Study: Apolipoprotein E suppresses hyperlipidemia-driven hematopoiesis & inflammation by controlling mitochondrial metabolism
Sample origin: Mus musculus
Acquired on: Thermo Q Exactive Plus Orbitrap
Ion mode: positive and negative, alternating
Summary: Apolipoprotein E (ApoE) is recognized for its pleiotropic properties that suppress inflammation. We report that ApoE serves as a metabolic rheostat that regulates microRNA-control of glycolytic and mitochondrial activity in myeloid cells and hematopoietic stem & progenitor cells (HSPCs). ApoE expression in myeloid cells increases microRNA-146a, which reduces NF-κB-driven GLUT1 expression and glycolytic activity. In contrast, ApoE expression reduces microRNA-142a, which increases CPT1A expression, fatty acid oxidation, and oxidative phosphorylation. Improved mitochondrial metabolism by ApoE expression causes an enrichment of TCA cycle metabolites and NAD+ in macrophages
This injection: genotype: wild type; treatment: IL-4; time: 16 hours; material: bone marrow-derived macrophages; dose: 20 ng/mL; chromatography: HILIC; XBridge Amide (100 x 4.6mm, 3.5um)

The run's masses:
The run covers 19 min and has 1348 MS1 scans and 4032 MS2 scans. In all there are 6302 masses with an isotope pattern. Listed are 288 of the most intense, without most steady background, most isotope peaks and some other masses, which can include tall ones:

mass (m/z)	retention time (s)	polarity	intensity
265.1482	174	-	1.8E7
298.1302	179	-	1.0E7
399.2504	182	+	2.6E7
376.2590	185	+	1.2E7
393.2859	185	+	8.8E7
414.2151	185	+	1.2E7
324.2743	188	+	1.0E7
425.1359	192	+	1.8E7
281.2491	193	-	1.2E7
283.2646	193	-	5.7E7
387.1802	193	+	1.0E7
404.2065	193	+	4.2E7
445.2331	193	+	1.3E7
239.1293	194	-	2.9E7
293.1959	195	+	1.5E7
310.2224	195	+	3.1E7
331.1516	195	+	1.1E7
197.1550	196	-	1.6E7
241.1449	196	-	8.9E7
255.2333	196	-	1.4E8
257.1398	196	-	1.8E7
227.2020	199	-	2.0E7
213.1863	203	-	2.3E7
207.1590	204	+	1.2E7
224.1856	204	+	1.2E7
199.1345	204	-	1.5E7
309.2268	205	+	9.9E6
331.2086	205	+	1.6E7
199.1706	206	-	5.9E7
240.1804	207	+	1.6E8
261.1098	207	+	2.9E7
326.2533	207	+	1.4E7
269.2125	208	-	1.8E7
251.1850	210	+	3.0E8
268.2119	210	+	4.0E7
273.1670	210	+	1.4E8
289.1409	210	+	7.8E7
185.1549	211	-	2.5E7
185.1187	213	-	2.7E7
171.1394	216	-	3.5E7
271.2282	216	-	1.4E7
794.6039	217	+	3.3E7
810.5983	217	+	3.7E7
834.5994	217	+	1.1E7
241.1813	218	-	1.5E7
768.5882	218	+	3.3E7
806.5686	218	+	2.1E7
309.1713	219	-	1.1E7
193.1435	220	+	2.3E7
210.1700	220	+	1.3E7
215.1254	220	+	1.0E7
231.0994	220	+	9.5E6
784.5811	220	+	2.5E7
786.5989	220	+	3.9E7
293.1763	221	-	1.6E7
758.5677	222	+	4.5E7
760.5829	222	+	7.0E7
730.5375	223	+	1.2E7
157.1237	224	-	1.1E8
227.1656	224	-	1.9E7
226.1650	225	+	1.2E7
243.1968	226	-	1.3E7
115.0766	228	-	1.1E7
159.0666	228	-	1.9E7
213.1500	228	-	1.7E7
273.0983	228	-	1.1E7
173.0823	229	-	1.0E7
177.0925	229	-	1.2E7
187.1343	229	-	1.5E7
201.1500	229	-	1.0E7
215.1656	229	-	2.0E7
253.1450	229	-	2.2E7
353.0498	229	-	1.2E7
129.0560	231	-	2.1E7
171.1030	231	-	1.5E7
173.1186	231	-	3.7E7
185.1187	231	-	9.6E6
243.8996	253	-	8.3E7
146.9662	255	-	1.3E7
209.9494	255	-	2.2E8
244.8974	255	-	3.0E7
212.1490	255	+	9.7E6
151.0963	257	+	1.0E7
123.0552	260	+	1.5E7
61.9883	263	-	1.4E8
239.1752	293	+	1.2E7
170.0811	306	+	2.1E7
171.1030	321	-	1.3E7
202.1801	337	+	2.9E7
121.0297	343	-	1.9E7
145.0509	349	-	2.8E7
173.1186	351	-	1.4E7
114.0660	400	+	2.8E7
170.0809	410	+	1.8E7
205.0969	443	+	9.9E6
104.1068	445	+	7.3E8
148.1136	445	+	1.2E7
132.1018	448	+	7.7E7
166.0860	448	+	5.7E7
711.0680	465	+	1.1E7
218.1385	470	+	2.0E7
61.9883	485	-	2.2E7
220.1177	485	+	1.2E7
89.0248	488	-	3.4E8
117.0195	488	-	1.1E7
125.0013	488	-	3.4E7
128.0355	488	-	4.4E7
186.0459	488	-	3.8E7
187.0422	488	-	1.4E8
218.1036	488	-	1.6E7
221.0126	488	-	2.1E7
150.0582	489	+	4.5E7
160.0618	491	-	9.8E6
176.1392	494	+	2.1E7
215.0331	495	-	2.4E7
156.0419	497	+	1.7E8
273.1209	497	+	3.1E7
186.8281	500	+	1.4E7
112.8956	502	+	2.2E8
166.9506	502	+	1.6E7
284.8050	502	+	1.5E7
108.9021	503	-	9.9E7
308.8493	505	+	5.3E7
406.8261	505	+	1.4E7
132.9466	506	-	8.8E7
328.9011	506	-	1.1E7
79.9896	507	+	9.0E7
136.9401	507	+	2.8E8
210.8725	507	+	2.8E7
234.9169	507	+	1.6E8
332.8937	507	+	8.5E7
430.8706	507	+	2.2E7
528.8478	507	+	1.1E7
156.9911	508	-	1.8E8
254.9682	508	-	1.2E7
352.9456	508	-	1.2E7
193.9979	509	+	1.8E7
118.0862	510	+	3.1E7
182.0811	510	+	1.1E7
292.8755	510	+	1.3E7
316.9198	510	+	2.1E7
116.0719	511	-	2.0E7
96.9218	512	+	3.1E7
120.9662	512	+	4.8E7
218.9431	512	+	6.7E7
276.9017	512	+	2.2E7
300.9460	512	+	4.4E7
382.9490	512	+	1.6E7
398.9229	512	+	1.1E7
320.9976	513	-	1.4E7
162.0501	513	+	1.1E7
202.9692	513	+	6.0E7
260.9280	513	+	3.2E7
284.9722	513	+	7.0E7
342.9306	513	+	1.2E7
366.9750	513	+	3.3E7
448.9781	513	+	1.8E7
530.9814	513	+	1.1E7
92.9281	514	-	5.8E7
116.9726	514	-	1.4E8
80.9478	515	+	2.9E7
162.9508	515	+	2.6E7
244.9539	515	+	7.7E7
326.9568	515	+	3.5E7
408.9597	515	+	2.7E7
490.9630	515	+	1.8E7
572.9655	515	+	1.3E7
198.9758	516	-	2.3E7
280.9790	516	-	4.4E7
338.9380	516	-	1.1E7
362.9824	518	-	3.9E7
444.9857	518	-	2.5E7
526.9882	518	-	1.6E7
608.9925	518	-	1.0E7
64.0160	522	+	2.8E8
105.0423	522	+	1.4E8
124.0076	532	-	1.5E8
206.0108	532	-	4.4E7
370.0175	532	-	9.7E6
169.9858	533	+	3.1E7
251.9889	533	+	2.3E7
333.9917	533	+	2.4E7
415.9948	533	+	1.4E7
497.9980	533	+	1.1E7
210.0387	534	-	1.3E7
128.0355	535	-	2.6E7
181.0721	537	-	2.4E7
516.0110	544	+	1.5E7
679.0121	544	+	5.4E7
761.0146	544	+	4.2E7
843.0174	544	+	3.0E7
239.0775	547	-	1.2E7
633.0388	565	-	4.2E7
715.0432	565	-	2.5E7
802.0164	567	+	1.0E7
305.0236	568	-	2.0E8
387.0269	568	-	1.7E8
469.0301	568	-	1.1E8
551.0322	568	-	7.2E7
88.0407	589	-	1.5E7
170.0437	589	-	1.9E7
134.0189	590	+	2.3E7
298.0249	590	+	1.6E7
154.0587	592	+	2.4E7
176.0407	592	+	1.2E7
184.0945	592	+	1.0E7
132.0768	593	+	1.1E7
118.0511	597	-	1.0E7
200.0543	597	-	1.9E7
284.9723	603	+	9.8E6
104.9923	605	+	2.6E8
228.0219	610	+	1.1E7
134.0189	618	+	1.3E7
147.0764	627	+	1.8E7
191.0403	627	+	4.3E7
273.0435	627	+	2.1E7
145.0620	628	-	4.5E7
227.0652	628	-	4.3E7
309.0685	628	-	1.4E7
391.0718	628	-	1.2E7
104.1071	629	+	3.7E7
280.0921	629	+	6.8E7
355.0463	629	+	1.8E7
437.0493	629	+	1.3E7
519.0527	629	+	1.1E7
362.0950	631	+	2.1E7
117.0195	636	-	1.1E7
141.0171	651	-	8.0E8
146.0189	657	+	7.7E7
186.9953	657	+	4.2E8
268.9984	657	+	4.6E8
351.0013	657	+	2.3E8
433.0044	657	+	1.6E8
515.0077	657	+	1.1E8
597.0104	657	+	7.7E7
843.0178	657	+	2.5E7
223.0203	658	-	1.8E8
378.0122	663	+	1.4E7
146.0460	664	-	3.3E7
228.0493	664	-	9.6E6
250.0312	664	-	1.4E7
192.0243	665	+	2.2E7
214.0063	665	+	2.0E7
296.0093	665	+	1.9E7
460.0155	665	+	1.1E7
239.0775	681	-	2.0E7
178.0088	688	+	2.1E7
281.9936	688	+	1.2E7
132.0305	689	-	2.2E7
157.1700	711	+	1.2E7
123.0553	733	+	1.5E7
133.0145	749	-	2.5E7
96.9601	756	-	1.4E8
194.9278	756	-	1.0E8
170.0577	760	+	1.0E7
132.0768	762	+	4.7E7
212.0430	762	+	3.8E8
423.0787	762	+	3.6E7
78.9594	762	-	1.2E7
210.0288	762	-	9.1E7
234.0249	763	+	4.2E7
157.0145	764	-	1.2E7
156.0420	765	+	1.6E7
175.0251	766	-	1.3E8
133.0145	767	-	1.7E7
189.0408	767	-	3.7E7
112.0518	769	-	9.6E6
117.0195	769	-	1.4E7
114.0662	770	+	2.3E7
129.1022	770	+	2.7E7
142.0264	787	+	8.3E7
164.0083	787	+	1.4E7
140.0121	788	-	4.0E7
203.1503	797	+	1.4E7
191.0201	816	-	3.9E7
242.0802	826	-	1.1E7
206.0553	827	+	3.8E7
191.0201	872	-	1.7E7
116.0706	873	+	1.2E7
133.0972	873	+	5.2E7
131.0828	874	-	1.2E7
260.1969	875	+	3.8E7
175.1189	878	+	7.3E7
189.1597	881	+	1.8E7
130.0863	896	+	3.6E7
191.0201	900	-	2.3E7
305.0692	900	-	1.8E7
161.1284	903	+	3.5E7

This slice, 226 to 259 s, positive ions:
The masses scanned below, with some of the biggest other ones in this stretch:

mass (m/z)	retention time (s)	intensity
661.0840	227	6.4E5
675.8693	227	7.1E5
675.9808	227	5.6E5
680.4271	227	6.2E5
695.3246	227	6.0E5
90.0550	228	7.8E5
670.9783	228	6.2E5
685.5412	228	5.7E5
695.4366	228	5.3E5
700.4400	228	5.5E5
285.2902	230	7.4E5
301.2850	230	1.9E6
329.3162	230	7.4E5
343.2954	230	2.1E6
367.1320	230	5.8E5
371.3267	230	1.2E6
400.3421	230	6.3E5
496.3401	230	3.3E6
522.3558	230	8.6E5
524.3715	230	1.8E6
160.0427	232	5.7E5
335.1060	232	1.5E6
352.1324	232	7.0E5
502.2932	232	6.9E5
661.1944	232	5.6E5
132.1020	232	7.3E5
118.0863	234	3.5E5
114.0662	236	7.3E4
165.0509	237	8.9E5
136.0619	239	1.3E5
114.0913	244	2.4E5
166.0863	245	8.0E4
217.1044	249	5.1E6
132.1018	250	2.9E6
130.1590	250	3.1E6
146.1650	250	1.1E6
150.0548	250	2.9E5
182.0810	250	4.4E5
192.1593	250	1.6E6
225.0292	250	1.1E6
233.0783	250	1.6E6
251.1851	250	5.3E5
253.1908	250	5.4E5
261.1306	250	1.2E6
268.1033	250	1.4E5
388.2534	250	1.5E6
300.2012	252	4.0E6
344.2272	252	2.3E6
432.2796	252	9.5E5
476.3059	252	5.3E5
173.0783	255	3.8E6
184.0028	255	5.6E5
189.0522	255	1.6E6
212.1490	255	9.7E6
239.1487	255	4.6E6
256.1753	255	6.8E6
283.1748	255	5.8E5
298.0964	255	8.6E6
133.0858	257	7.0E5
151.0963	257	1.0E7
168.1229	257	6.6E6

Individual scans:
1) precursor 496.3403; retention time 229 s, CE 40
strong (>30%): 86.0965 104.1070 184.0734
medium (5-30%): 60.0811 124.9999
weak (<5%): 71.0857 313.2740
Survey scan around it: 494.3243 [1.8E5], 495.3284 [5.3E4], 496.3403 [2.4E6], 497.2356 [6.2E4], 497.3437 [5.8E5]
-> Lipid: LPC 16:0 (C24H50NO7P, [M+H]+).
Annotated peaks:
- 60.0811: C3H10N+
- 86.0965: C5H12N+
- 104.1070: C5H14NO+
- 124.9999: C2H6O4P+
- 184.0734: C5H15NO4P+

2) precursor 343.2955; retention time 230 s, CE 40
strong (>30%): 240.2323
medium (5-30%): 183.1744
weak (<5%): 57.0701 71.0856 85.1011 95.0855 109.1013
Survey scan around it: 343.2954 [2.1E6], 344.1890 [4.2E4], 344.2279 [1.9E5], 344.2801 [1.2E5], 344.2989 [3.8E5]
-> Lauramidopropyl betaine, C19H38N2O3, [M+H]+, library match (level 2). SMILES C(CNC(=O)CCCCCCCCCCC)C[N+](C)(C)CC(=O)[O-] Chain, branch and double-bond positions are not determined.
Annotated peaks:
- 57.0701: C4H9+
- 71.0856: C5H11+
- 85.1011: C6H13+
- 95.0855: C7H11+
- 109.1013: C8H13+
- 183.1744: C12H23O+
- 240.2323: C15H30NO+

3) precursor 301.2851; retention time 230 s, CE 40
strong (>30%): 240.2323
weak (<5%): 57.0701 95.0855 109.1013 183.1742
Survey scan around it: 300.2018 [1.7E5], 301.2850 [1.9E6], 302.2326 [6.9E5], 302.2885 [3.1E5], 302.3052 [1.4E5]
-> Likely lauramidopropyl dimethylamine oxide, CCCCCCCCCCCC(=O)NCCC[N+](C)(C)[O-] or a close isomer (C17H36N2O2, [M+H]+). Estimated probability 0.77.
Annotated peaks:
- 183.1742: C12H23O+
- 240.2323: C15H30NO+

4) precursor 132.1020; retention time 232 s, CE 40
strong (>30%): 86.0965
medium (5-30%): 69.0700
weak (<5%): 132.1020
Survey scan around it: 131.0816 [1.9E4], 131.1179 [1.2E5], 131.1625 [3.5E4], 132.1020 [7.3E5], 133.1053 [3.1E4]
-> Tentatively Isoleucine, CCC(C)C(N)C(=O)O or a related isomer (C6H13NO2, [M+H]+). Estimated probability 0.53.
Annotated peaks:
- 69.0700: C5H9+
- 86.0965: C5H12N+
- 132.1020: C6H14NO2+ (precursor)
Chance of each structure for C6H13NO2 [M+H]+:
- Isoleucine, CCC(C)C(N)C(=O)O, p=32%
- Leucine, CC(C)CC(N)C(=O)O, p=9%
- Norleucine, CCCCC(N)C(=O)O, p=3%
- something else, p=56%

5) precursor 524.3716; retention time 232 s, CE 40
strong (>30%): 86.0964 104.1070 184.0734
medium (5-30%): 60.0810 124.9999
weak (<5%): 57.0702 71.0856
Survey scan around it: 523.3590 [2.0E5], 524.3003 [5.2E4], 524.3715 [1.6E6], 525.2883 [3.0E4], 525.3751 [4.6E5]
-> lysophosphatidylcholine; LPC 18:0; C26H54NO7P; [M+H]+.
Annotated peaks:
- 60.0810: C3H10N+
- 86.0964: C5H12N+
- 104.1070: C5H14NO+
- 124.9999: C2H6O4P+
- 184.0734: C5H15NO4P+

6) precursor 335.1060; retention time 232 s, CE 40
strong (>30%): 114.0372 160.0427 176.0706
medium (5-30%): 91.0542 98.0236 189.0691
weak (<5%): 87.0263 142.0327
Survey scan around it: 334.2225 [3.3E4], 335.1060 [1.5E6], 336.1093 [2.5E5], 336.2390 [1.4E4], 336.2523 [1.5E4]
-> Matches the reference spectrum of Penicillin G. Formula C16H18N2O4S, ion [M+H]+, structure CC1(C)SC2C(NC(=O)Cc3ccccc3)C(=O)N2C1C(=O)O.
Annotated peaks:
- 87.0263: C4H7S+
- 91.0542: C7H7+ benzyl/tropylium
- 98.0236: C4H4NO2+
- 114.0372: C5H8NS+
- 142.0327: C6H8NOS+
- 160.0427: C6H10NO2S+
- 176.0706: C10H10NO2+

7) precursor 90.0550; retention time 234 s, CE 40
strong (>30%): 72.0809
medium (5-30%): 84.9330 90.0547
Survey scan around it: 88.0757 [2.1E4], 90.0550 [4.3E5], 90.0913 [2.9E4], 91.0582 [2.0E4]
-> Ion formula C3H8NO2+; adduct and structure open. A better scan would help confirm this. Much of the strong signal is not assigned to this ion.

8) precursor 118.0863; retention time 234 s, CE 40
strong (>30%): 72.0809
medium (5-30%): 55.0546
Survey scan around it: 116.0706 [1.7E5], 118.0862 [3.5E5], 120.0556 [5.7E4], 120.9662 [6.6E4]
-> Ion formula C5H12NO2+; adduct and structure open. May be an in-source fragment. Estimated probability 1.00.
Annotated peaks:
- 55.0546: C4H7+
- 72.0809: C4H10N+

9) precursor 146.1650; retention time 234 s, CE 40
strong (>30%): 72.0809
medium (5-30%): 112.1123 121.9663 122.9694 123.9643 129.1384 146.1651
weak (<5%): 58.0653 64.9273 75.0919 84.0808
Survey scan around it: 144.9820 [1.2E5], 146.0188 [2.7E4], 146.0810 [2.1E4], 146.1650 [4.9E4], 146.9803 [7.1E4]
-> [M+H]+ of spermidine (C7H19N3); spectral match. NCCCCNCCCN.
Annotated peaks:
- 58.0653: C3H8N+
- 72.0809: C4H10N+ from *CCCCN
- 75.0919: C3H11N2+
- 129.1384: C7H17N2+
- 146.1651: C7H20N3+ (precursor)

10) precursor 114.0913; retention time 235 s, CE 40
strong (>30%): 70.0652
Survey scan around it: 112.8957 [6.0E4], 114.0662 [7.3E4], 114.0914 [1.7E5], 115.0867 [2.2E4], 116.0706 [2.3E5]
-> Ion formula C6H12NO+; adduct and structure open. This ion alone may not settle the call. Estimated probability 0.98.
Annotated peaks:
- 70.0652: C4H8N+

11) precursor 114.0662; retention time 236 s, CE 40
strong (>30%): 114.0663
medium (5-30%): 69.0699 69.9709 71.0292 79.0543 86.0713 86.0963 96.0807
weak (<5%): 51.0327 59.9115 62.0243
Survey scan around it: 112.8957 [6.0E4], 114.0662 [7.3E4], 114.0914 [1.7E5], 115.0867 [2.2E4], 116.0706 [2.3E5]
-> C4H8N3O+; most likely C4H7N3O as [M+H]+. No structure assigned. The spectrum may be mixed.

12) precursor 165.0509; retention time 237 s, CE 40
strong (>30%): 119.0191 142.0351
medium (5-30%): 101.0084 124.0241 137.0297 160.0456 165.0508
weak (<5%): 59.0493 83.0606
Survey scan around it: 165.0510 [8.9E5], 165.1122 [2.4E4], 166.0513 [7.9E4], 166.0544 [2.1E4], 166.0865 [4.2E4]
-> Reads as magnesium adduct ion (MgC6H9N2O2+). Estimated probability 0.76.

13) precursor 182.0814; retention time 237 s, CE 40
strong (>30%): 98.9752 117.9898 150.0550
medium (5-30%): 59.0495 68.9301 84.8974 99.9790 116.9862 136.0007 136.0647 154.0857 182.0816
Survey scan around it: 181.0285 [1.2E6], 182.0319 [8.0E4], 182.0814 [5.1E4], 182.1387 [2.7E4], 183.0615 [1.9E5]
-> Ion formula probably C9H12NO3+. Much of the strong signal is not assigned to this ion. The spectrum may be mixed.

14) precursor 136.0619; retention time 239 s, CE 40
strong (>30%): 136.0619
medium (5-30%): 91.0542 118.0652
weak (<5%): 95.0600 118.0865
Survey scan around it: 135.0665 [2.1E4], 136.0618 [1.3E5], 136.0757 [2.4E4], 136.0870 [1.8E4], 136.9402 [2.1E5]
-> Ion formula probably C5H6N5+. May be an in-source fragment.

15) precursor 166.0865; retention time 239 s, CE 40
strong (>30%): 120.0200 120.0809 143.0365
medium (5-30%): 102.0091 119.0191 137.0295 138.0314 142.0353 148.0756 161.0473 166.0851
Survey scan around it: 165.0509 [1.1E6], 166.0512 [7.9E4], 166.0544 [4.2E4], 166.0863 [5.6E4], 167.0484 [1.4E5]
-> Tentatively Phenylalanine, NC(Cc1ccccc1)C(=O)O or a related isomer (C9H11NO2, [M+H]+). The spectrum may be mixed.

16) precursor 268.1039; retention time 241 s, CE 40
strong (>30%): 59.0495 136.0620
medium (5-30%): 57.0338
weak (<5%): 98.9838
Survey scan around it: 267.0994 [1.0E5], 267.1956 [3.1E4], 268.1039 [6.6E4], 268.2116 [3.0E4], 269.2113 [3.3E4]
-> Tentatively Adenosine, Nc1ncnc2c1ncn2C1OC(CO)C(O)C1O or a related isomer (C10H13N5O4, [M+H]+). Estimated probability 0.52. Class: Purine nucleosides.
Annotated peaks:
- 57.0338: C3H5O+
- 59.0495: C3H7O+
- 136.0620: C5H6N5+
Chance of each structure for C10H13N5O4 [M+H]+:
- Adenosine, Nc1ncnc2c1ncn2C1OC(CO)C(O)C1O, p=38%
- 2-(6-aminopurin-9-yl)-5-methoxyoxolane-3,4-diol, COC1OC(n2cnc3c(N)ncnc32)C(O)C1O, p=4%
- 2-(hydroxymethyl)-5-(2-imino-1H-purin-9-yl)oxolane-3,4-diol, N=c1nc2c(c[nH]1)ncn2C1OC(CO)C(O)C1O, p=3%
- something else, p=55%

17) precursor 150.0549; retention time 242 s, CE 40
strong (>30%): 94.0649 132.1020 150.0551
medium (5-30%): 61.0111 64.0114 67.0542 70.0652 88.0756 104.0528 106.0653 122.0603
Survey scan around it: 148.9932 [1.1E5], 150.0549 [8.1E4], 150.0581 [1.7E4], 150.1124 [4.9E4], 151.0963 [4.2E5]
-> Ion formula C8H8NO2+; adduct and structure open. Estimated probability 1.00. The spectrum may be mixed.
Annotated peaks:
- 67.0542: C5H7+
- 94.0649: C6H8N+
- 106.0653: C7H8N+
- 122.0603: C7H8NO+
- 150.0551: C8H8NO2+ (precursor)
Chance of each structure for C8H9NO3 [M+H-H2O]+:
- Pyridoxal, Cc1ncc(CO)c(C=O)c1O, p=27%
- something else, p=73%

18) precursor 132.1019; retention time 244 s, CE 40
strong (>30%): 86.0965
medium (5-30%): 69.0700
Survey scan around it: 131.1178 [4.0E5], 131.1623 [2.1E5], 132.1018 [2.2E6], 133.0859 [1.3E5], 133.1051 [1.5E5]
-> Tentatively Isoleucine, CCC(C)C(N)C(=O)O or a related isomer (C6H13NO2, [M+H]+). Estimated probability 0.53. Class: Carboxylic acids and derivatives.
Annotated peaks:
- 69.0700: C5H9+
- 86.0965: C5H12N+
Chance of each structure for C6H13NO2 [M+H]+:
- Isoleucine, CCC(C)C(N)C(=O)O, p=32%
- Leucine, CC(C)CC(N)C(=O)O, p=9%
- Norleucine, CCCCC(N)C(=O)O, p=3%
- something else, p=56%

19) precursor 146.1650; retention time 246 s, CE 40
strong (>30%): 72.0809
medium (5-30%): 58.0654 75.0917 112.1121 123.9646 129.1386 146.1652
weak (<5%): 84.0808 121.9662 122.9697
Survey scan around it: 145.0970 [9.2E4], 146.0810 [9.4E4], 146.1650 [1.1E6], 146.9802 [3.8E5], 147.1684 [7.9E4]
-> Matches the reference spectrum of spermidine. Formula C7H19N3, ion [M+H]+, structure NCCCCNCCCN.
Annotated peaks:
- 58.0654: C3H8N+
- 72.0809: C4H10N+ from *CCCCN
- 75.0917: C3H11N2+
- 129.1386: C7H17N2+
- 146.1652: C7H20N3+ (precursor)

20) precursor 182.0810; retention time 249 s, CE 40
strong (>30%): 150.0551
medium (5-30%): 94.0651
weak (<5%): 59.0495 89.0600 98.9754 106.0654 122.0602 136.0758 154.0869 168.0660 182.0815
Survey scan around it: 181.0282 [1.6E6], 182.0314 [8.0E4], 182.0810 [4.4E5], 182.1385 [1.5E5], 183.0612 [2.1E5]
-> C9H12NO3+; most likely C9H11NO3 as [M+H]+. No structure assigned. Estimated probability 0.84.
Annotated peaks:
- 89.0600: C4H9O2+
- 94.0651: C6H8N+
- 122.0602: C7H8NO+
- 150.0551: C8H8NO2+
- 154.0869: C8H12NO2+
- 182.0815: C9H12NO3+ (precursor)

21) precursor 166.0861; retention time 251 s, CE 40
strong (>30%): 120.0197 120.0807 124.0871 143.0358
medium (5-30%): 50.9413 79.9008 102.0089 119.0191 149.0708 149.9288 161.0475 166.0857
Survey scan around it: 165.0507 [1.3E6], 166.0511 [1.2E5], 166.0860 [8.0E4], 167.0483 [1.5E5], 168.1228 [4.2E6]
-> Tentatively Phenylalanine, NC(Cc1ccccc1)C(=O)O or a related isomer (C9H11NO2, [M+H]+). The spectrum may be mixed.

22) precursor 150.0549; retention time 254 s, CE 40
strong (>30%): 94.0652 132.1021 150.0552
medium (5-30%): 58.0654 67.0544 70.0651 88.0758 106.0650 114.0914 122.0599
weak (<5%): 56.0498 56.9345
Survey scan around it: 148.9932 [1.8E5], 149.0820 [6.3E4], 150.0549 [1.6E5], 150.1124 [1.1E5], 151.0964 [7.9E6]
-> Ion formula C8H8NO2+; adduct and structure open. The spectrum may be mixed.

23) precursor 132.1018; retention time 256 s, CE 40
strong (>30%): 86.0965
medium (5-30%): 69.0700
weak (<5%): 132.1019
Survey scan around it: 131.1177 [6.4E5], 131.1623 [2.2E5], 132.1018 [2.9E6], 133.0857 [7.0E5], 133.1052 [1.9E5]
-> Tentatively Isoleucine, CCC(C)C(N)C(=O)O or a related isomer (C6H13NO2, [M+H]+). Estimated probability 0.53.
Annotated peaks:
- 69.0700: C5H9+
- 86.0965: C5H12N+
- 132.1019: C6H14NO2+ (precursor)
Chance of each structure for C6H13NO2 [M+H]+:
- Isoleucine, CCC(C)C(N)C(=O)O, p=32%
- Leucine, CC(C)CC(N)C(=O)O, p=9%
- Norleucine, CCCCC(N)C(=O)O, p=3%
- something else, p=56%

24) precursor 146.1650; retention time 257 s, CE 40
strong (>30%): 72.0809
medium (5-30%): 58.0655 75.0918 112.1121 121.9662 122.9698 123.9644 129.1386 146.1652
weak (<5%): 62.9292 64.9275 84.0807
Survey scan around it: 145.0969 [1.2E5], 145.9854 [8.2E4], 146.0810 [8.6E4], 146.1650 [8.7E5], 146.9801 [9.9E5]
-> [M+H]+, C7H19N3, NCCCCNCCCN, spermidine [level 2].
Annotated peaks:
- 58.0655: C3H8N+
- 72.0809: C4H10N+ from *CCCCN
- 75.0918: C3H11N2+
- 129.1386: C7H17N2+
- 146.1652: C7H20N3+ (precursor)

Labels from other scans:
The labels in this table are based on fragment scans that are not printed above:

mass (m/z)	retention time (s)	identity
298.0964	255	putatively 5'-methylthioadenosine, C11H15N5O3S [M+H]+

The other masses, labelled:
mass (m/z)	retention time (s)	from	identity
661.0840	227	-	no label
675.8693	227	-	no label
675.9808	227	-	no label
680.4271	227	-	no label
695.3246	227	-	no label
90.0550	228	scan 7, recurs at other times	probably C3H8NO2+ (the spectrum may be mixed) (perhaps background, or a peak's tail)
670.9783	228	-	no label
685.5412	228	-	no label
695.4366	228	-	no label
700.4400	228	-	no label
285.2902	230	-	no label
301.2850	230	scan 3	likely lauramidopropyl dimethylamine oxide or an isomer, C17H36N2O2 [M+H]+, usually a lab contaminant
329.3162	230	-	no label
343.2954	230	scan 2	putatively Lauramidopropyl betaine or an isomer, C19H38N2O3 [M+H]+, usually a lab contaminant
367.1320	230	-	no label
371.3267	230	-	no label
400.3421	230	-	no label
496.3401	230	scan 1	LPC 16:0, C24H50NO7P [M+H]+
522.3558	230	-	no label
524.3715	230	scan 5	LPC 18:0, C26H54NO7P [M+H]+
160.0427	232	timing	probably an in-source fragment of the molecule that gives 335.1060 (putatively Penicillin G)
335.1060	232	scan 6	putatively Penicillin G, C16H18N2O4S [M+H]+
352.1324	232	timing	probably [M+NH4]+ of the molecule that gives 335.1060 (putatively Penicillin G)
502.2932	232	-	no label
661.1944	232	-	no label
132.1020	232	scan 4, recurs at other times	tentatively Isoleucine or an isomer, C6H13NO2 [M+H]+ (perhaps background, or a peak's tail)
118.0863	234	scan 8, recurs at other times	C5H12NO2+ (perhaps background, or a peak's tail)
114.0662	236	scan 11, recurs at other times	probably C4H7N3O [M+H]+ (the spectrum may be mixed) (perhaps background, or a peak's tail)
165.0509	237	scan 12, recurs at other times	probably a magnesium adduct ion (perhaps background, or a peak's tail)
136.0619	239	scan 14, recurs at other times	tentatively C5H6N5+ (perhaps background, or a peak's tail)
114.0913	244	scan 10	probably C6H12NO+
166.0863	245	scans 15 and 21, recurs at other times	tentatively Phenylalanine or an isomer, C9H11NO2 [M+H]+ (the spectrum may be mixed) (perhaps background, or a peak's tail)
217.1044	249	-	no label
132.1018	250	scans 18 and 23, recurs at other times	tentatively Isoleucine or an isomer, C6H13NO2 [M+H]+ (perhaps background, or a peak's tail)
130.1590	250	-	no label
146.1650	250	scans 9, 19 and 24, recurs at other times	putatively spermidine, C7H19N3 [M+H]+ (perhaps background, or a peak's tail)
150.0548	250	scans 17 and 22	C8H8NO2+ (the spectrum may be mixed)
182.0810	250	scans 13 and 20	probably C9H11NO3 [M+H]+
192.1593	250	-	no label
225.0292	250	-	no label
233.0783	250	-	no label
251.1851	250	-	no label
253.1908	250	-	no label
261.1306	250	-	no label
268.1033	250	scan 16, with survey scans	probably an isotope peak of 267.0991, and not the ion that its scan alone suggests
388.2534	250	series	likely a PEG-type polymer or detergent, one of a series with steps of C2H4O
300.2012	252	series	likely a PEG-type polymer or detergent, one of a series with steps of C2H4O
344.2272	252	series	likely a PEG-type polymer or detergent, one of a series with steps of C2H4O
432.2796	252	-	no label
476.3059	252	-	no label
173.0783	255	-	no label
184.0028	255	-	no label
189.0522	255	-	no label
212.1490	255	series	likely a PEG-type polymer or detergent, one of a series with steps of C2H4O
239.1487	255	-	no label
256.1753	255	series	likely a PEG-type polymer or detergent, one of a series with steps of C2H4O
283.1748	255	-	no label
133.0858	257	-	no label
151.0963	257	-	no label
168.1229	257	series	likely a PEG-type polymer or detergent, one of a series with steps of C2H4O

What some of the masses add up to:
- At 232 s, 3 masses probably come from one molecule, putatively Penicillin G (C16H18N2O4S): 335.1060 [M+H]+, 352.1324 [M+NH4]+ and 160.0427 fragment.